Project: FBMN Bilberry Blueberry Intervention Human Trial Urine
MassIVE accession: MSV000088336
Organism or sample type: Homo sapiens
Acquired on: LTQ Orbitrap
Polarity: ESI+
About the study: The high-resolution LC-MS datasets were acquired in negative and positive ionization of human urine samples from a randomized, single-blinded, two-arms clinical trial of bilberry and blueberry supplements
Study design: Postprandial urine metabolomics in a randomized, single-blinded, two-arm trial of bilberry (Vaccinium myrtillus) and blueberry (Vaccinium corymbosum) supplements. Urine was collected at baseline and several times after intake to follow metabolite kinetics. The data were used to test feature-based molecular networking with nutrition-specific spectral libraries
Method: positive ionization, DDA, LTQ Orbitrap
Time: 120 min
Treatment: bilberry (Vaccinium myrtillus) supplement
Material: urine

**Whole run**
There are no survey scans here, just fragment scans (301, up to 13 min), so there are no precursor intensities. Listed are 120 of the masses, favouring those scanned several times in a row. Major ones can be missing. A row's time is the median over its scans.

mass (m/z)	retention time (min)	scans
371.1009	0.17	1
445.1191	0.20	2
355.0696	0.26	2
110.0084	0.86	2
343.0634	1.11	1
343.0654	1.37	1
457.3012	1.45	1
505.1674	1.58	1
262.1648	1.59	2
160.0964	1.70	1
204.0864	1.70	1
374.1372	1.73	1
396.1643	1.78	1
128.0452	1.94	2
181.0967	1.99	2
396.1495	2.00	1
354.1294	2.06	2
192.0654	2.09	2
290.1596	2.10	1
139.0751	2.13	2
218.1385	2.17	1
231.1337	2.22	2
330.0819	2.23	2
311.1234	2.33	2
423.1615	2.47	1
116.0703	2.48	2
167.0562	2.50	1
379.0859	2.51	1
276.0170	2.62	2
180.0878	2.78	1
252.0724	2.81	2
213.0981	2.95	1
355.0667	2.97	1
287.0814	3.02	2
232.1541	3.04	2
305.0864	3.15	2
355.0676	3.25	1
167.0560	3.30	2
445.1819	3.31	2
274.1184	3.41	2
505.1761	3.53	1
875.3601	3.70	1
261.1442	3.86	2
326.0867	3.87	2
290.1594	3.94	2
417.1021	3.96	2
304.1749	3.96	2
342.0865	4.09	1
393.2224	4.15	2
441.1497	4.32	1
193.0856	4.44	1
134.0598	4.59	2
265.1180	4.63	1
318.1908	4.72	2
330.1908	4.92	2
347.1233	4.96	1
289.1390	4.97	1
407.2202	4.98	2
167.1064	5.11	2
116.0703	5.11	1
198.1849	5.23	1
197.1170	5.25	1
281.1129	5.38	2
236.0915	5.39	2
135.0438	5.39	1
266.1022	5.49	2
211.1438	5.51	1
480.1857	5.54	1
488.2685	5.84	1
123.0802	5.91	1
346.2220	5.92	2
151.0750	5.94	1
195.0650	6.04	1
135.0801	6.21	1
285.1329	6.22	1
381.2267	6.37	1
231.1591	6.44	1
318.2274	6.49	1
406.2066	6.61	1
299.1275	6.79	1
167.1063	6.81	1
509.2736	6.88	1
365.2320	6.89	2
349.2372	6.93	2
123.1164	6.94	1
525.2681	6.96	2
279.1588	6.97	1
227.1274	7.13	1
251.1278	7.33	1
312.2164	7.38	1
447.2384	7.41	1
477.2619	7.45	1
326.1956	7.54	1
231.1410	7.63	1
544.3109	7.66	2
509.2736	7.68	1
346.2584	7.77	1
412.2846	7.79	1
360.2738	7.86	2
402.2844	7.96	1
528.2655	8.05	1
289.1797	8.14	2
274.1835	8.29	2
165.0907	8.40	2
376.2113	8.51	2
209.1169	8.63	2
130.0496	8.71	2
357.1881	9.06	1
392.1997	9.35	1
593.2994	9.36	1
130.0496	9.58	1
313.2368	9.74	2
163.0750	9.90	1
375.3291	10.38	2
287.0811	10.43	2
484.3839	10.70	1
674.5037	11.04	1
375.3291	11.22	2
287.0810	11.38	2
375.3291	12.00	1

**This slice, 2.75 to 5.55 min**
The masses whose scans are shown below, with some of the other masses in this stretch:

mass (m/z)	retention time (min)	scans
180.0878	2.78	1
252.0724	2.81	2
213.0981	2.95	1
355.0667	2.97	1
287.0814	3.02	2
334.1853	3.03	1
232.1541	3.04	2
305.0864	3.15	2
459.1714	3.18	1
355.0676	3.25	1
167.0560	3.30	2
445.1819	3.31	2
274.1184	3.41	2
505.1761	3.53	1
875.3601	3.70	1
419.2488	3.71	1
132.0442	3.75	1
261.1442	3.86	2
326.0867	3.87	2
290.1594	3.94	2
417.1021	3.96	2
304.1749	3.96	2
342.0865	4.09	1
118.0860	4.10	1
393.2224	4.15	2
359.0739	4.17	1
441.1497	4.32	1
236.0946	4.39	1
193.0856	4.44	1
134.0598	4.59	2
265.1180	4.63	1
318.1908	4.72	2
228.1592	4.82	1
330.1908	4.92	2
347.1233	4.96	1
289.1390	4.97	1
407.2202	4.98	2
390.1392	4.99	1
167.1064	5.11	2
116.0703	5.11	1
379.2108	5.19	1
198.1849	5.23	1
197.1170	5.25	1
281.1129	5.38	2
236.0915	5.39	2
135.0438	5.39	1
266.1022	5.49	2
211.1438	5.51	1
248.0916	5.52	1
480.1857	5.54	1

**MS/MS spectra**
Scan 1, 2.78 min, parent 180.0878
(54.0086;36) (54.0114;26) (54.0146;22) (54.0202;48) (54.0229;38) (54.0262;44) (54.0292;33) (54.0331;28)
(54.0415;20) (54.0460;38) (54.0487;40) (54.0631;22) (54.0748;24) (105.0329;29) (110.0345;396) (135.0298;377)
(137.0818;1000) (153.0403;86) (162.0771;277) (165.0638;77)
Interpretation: Ion C7H10N5O+, likely [M+H]+ of C7H9N5O; structure open. (p = 0.98). Likely class: Imidazopyrimidines.
Peak formulas, by exact mass:
  162.0771 C7H8N5+
  137.0818 C6H9N4+
  135.0298 C5H3N4O+
  110.0345 C4H4N3O+
Ranked candidates for C7H9N5O [M+H]+:
  16% CN(C)c1nc2nc[nH]c2c(=O)[nH]1
  84% other

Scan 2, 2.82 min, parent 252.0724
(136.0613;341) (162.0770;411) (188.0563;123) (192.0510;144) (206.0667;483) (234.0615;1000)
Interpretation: [M+H]+ of C9H9N5O4; best candidate, uncertain: 2-(9H-purin-6-ylamino)butanedioic acid, O=C(O)CC(Nc1ncnc2[nH]cnc12)C(=O)O. (p = 0.68). Likely class: Carboxylic acids and derivatives.
Peak formulas, by exact mass:
  234.0615 C9H8N5O3+
  206.0667 C8H8N5O2+
  192.0510 C7H6N5O2+
  188.0563 C8H6N5O+
  162.0770 C7H8N5+
  136.0613 C5H6N5+
Ranked candidates for C9H9N5O4 [M+H]+:
  68% 2-(9H-purin-6-ylamino)butanedioic acid, O=C(O)CC(Nc1ncnc2[nH]cnc12)C(=O)O
  32% other

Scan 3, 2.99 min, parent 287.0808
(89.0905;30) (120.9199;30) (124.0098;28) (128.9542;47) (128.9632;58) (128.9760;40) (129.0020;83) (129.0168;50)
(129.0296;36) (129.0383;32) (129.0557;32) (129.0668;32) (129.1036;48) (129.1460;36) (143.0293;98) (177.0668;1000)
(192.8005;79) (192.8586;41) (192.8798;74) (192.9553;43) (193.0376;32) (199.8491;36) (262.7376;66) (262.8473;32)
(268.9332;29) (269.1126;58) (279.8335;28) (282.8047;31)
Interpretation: Ion C9H21O6P2+, likely [M+H]+ of C9H20O6P2; structure open. (p = 0.74).
Peak formulas, by exact mass:
  177.0668 C7H14O3P+
Ranked candidates for C9H20O6P2 [M+H]+:
  38% CCC1(COP(C)(=O)OC)COP(C)(=O)OC1
  62% other

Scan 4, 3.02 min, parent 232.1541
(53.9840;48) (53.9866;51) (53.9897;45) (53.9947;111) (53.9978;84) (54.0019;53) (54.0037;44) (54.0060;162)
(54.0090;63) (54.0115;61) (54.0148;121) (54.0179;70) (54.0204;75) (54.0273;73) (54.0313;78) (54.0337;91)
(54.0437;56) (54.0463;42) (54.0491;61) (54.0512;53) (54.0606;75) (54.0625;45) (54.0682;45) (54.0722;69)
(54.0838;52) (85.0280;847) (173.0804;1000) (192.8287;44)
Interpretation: The ion is C11H22NO4+. (p = 0.99).
Peak formulas, by exact mass:
  173.0804 C8H13O4+
  85.0280 C4H5O2+
  54.0337 C3H4N+
  53.9978 C2NO+

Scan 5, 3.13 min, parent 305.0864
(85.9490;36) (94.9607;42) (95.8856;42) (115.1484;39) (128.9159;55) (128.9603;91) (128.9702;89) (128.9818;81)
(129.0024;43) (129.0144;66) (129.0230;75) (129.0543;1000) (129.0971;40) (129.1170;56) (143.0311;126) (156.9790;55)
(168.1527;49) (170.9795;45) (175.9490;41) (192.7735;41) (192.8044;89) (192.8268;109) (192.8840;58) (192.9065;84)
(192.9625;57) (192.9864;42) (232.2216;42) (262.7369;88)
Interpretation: Best ion formula, uncertain: C12H17O9+. (p = 0.54).
Peak formulas, by exact mass:
  129.0543 C6H9O3+
  128.9818 C4HO5+

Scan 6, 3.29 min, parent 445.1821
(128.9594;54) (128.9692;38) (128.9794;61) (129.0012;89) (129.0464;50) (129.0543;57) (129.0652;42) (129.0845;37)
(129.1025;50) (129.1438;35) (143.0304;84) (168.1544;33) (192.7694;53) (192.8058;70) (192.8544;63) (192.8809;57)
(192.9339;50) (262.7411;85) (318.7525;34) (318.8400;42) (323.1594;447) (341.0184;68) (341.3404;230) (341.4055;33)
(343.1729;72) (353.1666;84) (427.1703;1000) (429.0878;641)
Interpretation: Best ion formula, uncertain: C22H30NaO8+.

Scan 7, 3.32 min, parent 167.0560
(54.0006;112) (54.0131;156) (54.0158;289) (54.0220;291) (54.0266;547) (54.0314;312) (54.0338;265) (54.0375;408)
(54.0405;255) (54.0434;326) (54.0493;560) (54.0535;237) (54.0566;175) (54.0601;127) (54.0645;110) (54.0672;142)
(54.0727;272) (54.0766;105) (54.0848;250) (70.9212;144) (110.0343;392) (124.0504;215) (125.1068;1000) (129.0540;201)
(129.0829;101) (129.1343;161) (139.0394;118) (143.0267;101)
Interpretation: Best ion formula, uncertain: C6H7N4O2+. This spectrum alone may not be enough to confirm it. Some main peaks are unassigned, so the spectrum may be mixed.

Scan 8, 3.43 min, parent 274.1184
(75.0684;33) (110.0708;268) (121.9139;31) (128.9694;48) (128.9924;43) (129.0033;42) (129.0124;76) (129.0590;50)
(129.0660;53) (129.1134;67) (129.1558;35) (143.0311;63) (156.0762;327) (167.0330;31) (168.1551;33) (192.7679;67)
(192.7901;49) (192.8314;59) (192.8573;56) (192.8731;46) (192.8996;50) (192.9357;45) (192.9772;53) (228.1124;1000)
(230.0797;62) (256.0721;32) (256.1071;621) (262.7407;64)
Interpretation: Tentatively O=C(Cc1ccccc1)NC(Cc1cnc[nH]1)C(=O)O or a related isomer (C14H15N3O3, [M+H]+). (p = 0.54). Likely class: Carboxylic acids and derivatives.
Peak formulas, by exact mass:
  256.1071 C14H14N3O2+
  230.0797 C13H12NO3+
  228.1124 C13H14N3O+
  156.0762 C6H10N3O2+
  129.0660 C5H9N2O2+
  110.0708 C5H8N3+
Ranked candidates for C14H15N3O3 [M+H]+:
  14% O=C(Cc1ccccc1)NC(Cc1cnc[nH]1)C(=O)O
  86% other

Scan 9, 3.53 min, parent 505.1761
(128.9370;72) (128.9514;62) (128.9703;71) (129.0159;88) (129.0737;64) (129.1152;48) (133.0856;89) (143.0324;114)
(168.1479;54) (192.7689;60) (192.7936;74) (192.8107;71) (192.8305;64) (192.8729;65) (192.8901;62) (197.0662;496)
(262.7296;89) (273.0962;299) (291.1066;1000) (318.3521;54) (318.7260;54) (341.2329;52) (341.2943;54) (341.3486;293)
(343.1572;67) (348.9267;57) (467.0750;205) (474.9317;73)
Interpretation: Best ion formula, uncertain: C18H33O16+. (p = 0.85).
Peak formulas, by exact mass:
  291.1066 C12H19O8+
  273.0962 C12H17O7+
  133.0856 C6H13O3+

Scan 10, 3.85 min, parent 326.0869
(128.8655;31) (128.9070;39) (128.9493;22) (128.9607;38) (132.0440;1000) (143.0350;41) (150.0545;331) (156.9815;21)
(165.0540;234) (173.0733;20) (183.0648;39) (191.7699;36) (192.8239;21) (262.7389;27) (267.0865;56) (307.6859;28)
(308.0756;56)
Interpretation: Ion C14H16NO8+, likely [M+H]+ of C14H15NO8; structure open. (p = 0.73).
Peak formulas, by exact mass:
  308.0756 C14H14NO7+
  267.0865 C13H15O6+
  165.0540 C9H9O3+
  150.0545 C8H8NO2+
  132.0440 C8H6NO+
Ranked candidates for C14H15NO8 [M+H]+:
  7% Dihyroxy-1H-indole glucuronide I, O=C(O)C1OC(Oc2cc3[nH]ccc3cc2O)C(O)C(O)C1O
  3% O=C1Nc2ccccc2C1OC1OC(C(=O)O)C(O)C(O)C1O (in silico)
  90% other

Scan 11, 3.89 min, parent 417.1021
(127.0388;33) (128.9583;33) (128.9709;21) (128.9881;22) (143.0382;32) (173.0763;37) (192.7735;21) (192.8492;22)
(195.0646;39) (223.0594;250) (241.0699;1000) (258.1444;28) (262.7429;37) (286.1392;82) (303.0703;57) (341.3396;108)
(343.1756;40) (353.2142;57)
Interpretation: Best ion formula, uncertain: C17H21O12+. This scan alone may not settle the call. (p = 0.84).
Peak formulas, by exact mass:
  303.0703 C12H15O9+
  241.0699 C11H13O6+
  223.0594 C11H11O5+

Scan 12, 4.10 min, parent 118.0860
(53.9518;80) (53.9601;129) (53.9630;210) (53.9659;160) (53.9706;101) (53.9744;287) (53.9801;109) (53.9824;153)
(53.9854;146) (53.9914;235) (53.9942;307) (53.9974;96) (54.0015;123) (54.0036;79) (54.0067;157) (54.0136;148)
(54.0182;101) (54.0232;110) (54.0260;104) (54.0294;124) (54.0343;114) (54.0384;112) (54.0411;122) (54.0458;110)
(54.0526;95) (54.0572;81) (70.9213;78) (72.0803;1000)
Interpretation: The ion is C5H12NO2+. Some main peaks are unassigned, so the spectrum may be mixed.

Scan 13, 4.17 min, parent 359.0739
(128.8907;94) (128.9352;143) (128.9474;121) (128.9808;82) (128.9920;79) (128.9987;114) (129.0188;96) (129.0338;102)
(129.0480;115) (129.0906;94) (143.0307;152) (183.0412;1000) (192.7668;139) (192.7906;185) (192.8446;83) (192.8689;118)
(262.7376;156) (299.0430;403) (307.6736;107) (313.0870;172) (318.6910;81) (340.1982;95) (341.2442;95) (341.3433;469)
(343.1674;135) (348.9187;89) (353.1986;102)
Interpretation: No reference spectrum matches. No confident formula. Mass differences fit C6H8O6 to 183.0412.

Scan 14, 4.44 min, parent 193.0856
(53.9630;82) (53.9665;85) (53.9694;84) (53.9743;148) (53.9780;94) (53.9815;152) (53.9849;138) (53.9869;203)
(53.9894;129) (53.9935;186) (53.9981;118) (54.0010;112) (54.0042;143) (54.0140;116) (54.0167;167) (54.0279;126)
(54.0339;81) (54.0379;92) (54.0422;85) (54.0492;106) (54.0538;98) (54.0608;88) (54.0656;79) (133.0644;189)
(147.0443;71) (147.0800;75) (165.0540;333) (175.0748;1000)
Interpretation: The ion is C11H13O3+. Some main peaks are unassigned, so the spectrum may be mixed.

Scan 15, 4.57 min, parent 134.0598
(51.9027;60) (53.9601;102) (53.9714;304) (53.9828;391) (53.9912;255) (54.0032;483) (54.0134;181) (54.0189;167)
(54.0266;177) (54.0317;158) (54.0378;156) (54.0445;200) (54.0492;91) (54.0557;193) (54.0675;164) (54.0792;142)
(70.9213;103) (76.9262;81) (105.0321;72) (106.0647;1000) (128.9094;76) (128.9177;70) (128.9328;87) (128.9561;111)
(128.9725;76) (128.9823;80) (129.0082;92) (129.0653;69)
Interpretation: The ion is C8H8NO+. Some main peaks are unassigned, so the spectrum may be mixed.

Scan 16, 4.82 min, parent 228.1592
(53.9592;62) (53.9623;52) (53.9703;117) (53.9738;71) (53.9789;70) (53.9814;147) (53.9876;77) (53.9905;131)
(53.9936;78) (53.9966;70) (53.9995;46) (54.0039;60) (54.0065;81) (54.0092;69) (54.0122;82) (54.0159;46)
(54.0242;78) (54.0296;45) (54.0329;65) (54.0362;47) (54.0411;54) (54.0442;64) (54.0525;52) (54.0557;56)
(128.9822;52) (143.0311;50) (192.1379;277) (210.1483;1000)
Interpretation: The ion is C12H22NO3+. (p = 0.99).
Peak formulas, by exact mass:
  210.1483 C12H20NO2+
  192.1379 C12H18NO+
  54.0329 C3H4N+
  53.9966 C2NO+

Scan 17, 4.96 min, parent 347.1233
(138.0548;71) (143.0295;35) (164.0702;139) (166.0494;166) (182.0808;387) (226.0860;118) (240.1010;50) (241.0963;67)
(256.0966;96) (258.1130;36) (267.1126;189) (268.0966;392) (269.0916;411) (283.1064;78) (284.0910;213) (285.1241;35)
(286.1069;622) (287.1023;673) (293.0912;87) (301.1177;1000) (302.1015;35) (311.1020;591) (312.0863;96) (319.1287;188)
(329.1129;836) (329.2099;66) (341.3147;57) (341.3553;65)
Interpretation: Ion C17H19N2O6+, likely [M+H]+ of C17H18N2O6; structure open. (p = 0.78).
Peak formulas, by exact mass:
  329.1129 C17H17N2O5+
  319.1287 C16H19N2O5+
  312.0863 C17H14NO5+
  311.1020 C17H15N2O4+
  301.1177 C16H17N2O4+
  293.0912 C17H13N2O3+
  287.1023 C15H15N2O4+
  286.1069 C16H16NO4+
  284.0910 C16H14NO4+
  283.1064 C16H15N2O3+
  269.0916 C15H13N2O3+
  268.0966 C16H14NO3+
  267.1126 C16H15N2O2+
  256.0966 C15H14NO3+
  241.0963 C14H13N2O2+
  240.1010 C15H14NO2+
  226.0860 C14H12NO2+
  182.0808 C9H12NO3+
  166.0494 C8H8NO3+
  164.0702 C9H10NO2+
  138.0548 C7H8NO2+

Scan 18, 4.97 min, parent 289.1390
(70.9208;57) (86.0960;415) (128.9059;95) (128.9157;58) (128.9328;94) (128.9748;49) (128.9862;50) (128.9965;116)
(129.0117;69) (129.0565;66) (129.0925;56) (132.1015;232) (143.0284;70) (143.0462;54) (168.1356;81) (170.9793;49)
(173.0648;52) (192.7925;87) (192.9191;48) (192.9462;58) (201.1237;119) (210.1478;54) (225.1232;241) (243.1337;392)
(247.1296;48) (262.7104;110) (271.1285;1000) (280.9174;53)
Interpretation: Ion C12H21N2O6+, likely [M+H]+ of C12H20N2O6; structure open. (p = 0.93). Likely class: Carboxylic acids and derivatives.
Peak formulas, by exact mass:
  271.1285 C12H19N2O5+
  243.1337 C11H19N2O4+
  225.1232 C11H17N2O3+
  201.1237 C9H17N2O3+
  132.1015 C6H14NO2+
  86.0960 C5H12N+

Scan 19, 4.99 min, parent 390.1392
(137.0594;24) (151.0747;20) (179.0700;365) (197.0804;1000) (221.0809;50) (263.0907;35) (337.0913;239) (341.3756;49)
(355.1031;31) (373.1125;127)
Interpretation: Ion C16H24NO10+, likely [M+NH4]+ of C16H20O10; structure open. (p = 0.99). Likely class: Organooxygen compounds.
Peak formulas, by exact mass:
  373.1125 C16H21O10+
  337.0913 C16H17O8+
  221.0809 C12H13O4+
  197.0804 C10H13O4+
  179.0700 C10H11O3+

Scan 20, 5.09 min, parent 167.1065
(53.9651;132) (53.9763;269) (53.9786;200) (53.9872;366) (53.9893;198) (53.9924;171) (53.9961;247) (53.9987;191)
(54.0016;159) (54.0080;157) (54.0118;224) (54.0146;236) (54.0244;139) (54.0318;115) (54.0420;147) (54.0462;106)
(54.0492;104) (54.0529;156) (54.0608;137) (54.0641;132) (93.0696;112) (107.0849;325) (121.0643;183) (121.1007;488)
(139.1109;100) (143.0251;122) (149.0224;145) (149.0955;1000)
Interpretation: Ion C10H15O2+, likely [M+H]+ of C10H14O2; structure open. Some main peaks are unassigned, so the spectrum may be mixed.

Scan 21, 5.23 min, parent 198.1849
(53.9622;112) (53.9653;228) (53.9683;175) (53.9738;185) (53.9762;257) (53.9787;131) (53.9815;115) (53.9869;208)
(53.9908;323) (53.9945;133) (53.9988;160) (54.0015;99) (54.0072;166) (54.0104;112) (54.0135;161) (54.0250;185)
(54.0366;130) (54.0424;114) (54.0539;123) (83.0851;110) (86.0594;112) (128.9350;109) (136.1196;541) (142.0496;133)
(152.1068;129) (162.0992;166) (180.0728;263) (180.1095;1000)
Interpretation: Best ion formula, uncertain: C12H24NO+. Some main peaks are unassigned, so the spectrum may be mixed.

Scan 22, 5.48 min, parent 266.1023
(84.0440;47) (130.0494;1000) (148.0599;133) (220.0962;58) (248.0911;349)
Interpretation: [M+H]+ of C13H15NO5; best candidate, uncertain: N-Phenylacetylglutamic acid, O=C(O)CCC(NC(=O)Cc1ccccc1)C(=O)O. (p = 0.51). Likely class: Carboxylic acids and derivatives.
Peak formulas, by exact mass:
  248.0911 C13H14NO4+
  220.0962 C12H14NO3+
  148.0599 C5H10NO4+
  130.0494 C5H8NO3+
  84.0440 C4H6NO+
Ranked candidates for C13H15NO5 [M+H]+:
  51% N-Phenylacetylglutamic acid, O=C(O)CCC(NC(=O)Cc1ccccc1)C(=O)O
  49% other

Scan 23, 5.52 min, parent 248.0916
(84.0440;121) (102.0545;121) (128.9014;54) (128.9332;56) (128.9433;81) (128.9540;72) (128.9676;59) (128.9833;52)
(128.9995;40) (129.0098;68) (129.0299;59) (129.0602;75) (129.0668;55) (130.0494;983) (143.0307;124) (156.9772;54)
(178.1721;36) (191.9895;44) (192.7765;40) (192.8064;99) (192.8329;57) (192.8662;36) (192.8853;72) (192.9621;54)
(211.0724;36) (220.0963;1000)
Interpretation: Elutes with scan 22, and the two masses fit one molecule, C13H15NO5, as [M+H]+ there and [M+H-H2O]+ here. That would make the ion C13H14NO4+.
Peak formulas, by exact mass:
  220.0963 C12H14NO3+
  130.0494 C5H8NO3+
  102.0545 C4H8NO2+
  84.0440 C4H6NO+

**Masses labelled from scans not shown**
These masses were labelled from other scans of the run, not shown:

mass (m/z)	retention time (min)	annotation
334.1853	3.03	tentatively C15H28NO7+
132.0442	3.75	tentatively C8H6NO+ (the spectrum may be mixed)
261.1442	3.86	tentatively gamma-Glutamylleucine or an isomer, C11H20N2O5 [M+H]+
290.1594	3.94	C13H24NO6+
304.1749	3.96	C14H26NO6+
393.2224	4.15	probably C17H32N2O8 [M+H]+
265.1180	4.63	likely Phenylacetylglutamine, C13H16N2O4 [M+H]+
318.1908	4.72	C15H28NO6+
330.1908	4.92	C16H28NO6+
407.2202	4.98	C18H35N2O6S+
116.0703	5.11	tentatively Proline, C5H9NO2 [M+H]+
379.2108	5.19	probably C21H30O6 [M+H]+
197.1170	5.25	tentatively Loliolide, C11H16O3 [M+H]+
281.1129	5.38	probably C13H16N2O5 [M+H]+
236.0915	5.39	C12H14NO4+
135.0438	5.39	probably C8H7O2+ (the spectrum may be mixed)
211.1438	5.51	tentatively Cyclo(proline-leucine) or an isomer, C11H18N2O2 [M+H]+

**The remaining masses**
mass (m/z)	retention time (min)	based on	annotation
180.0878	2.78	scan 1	probably C7H9N5O [M+H]+
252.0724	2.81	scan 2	tentatively 2-(9H-purin-6-ylamino)butanedioic acid, C9H9N5O4 [M+H]+
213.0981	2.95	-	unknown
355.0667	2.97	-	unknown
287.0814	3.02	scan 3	probably C9H20O6P2 [M+H]+
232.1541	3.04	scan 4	C11H22NO4+
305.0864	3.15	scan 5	tentatively C12H17O9+
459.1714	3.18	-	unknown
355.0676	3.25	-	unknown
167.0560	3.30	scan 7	tentatively C6H7N4O2+ (the spectrum may be mixed)
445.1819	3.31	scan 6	tentatively C22H30NaO8+
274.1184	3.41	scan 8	tentatively O=C(Cc1ccccc1)NC(Cc1cnc[nH]1)C(=O)O or an isomer, C14H15N3O3 [M+H]+
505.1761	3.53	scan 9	tentatively C18H33O16+
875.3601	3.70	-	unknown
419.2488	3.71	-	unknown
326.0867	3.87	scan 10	probably C14H15NO8 [M+H]+
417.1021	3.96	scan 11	tentatively C17H21O12+
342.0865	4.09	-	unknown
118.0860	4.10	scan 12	probably C5H12NO2+ (the spectrum may be mixed)
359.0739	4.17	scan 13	unknown
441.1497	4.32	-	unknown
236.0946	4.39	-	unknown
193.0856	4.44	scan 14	probably C11H13O3+ (the spectrum may be mixed)
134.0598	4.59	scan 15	probably C8H8NO+ (the spectrum may be mixed)
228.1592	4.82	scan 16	C12H22NO3+
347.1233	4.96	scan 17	probably C17H18N2O6 [M+H]+
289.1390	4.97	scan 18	probably C12H20N2O6 [M+H]+
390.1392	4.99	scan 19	probably C16H20O10 [M+NH4]+
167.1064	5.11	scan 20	probably C10H14O2 [M+H]+ (the spectrum may be mixed)
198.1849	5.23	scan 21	tentatively C12H24NO+ (the spectrum may be mixed)
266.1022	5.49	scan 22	tentatively N-Phenylacetylglutamic acid, C13H15NO5 [M+H]+
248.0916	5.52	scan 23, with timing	probably [M+H-H2O]+ of the molecule that gives 266.1022 (tentatively N-Phenylacetylglutamic acid)
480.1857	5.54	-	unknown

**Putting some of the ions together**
- At 5.49 min, 2 masses probably come from one molecule, tentatively N-Phenylacetylglutamic acid (C13H15NO5): 266.1022 [M+H]+ and 248.0916 [M+H-H2O]+.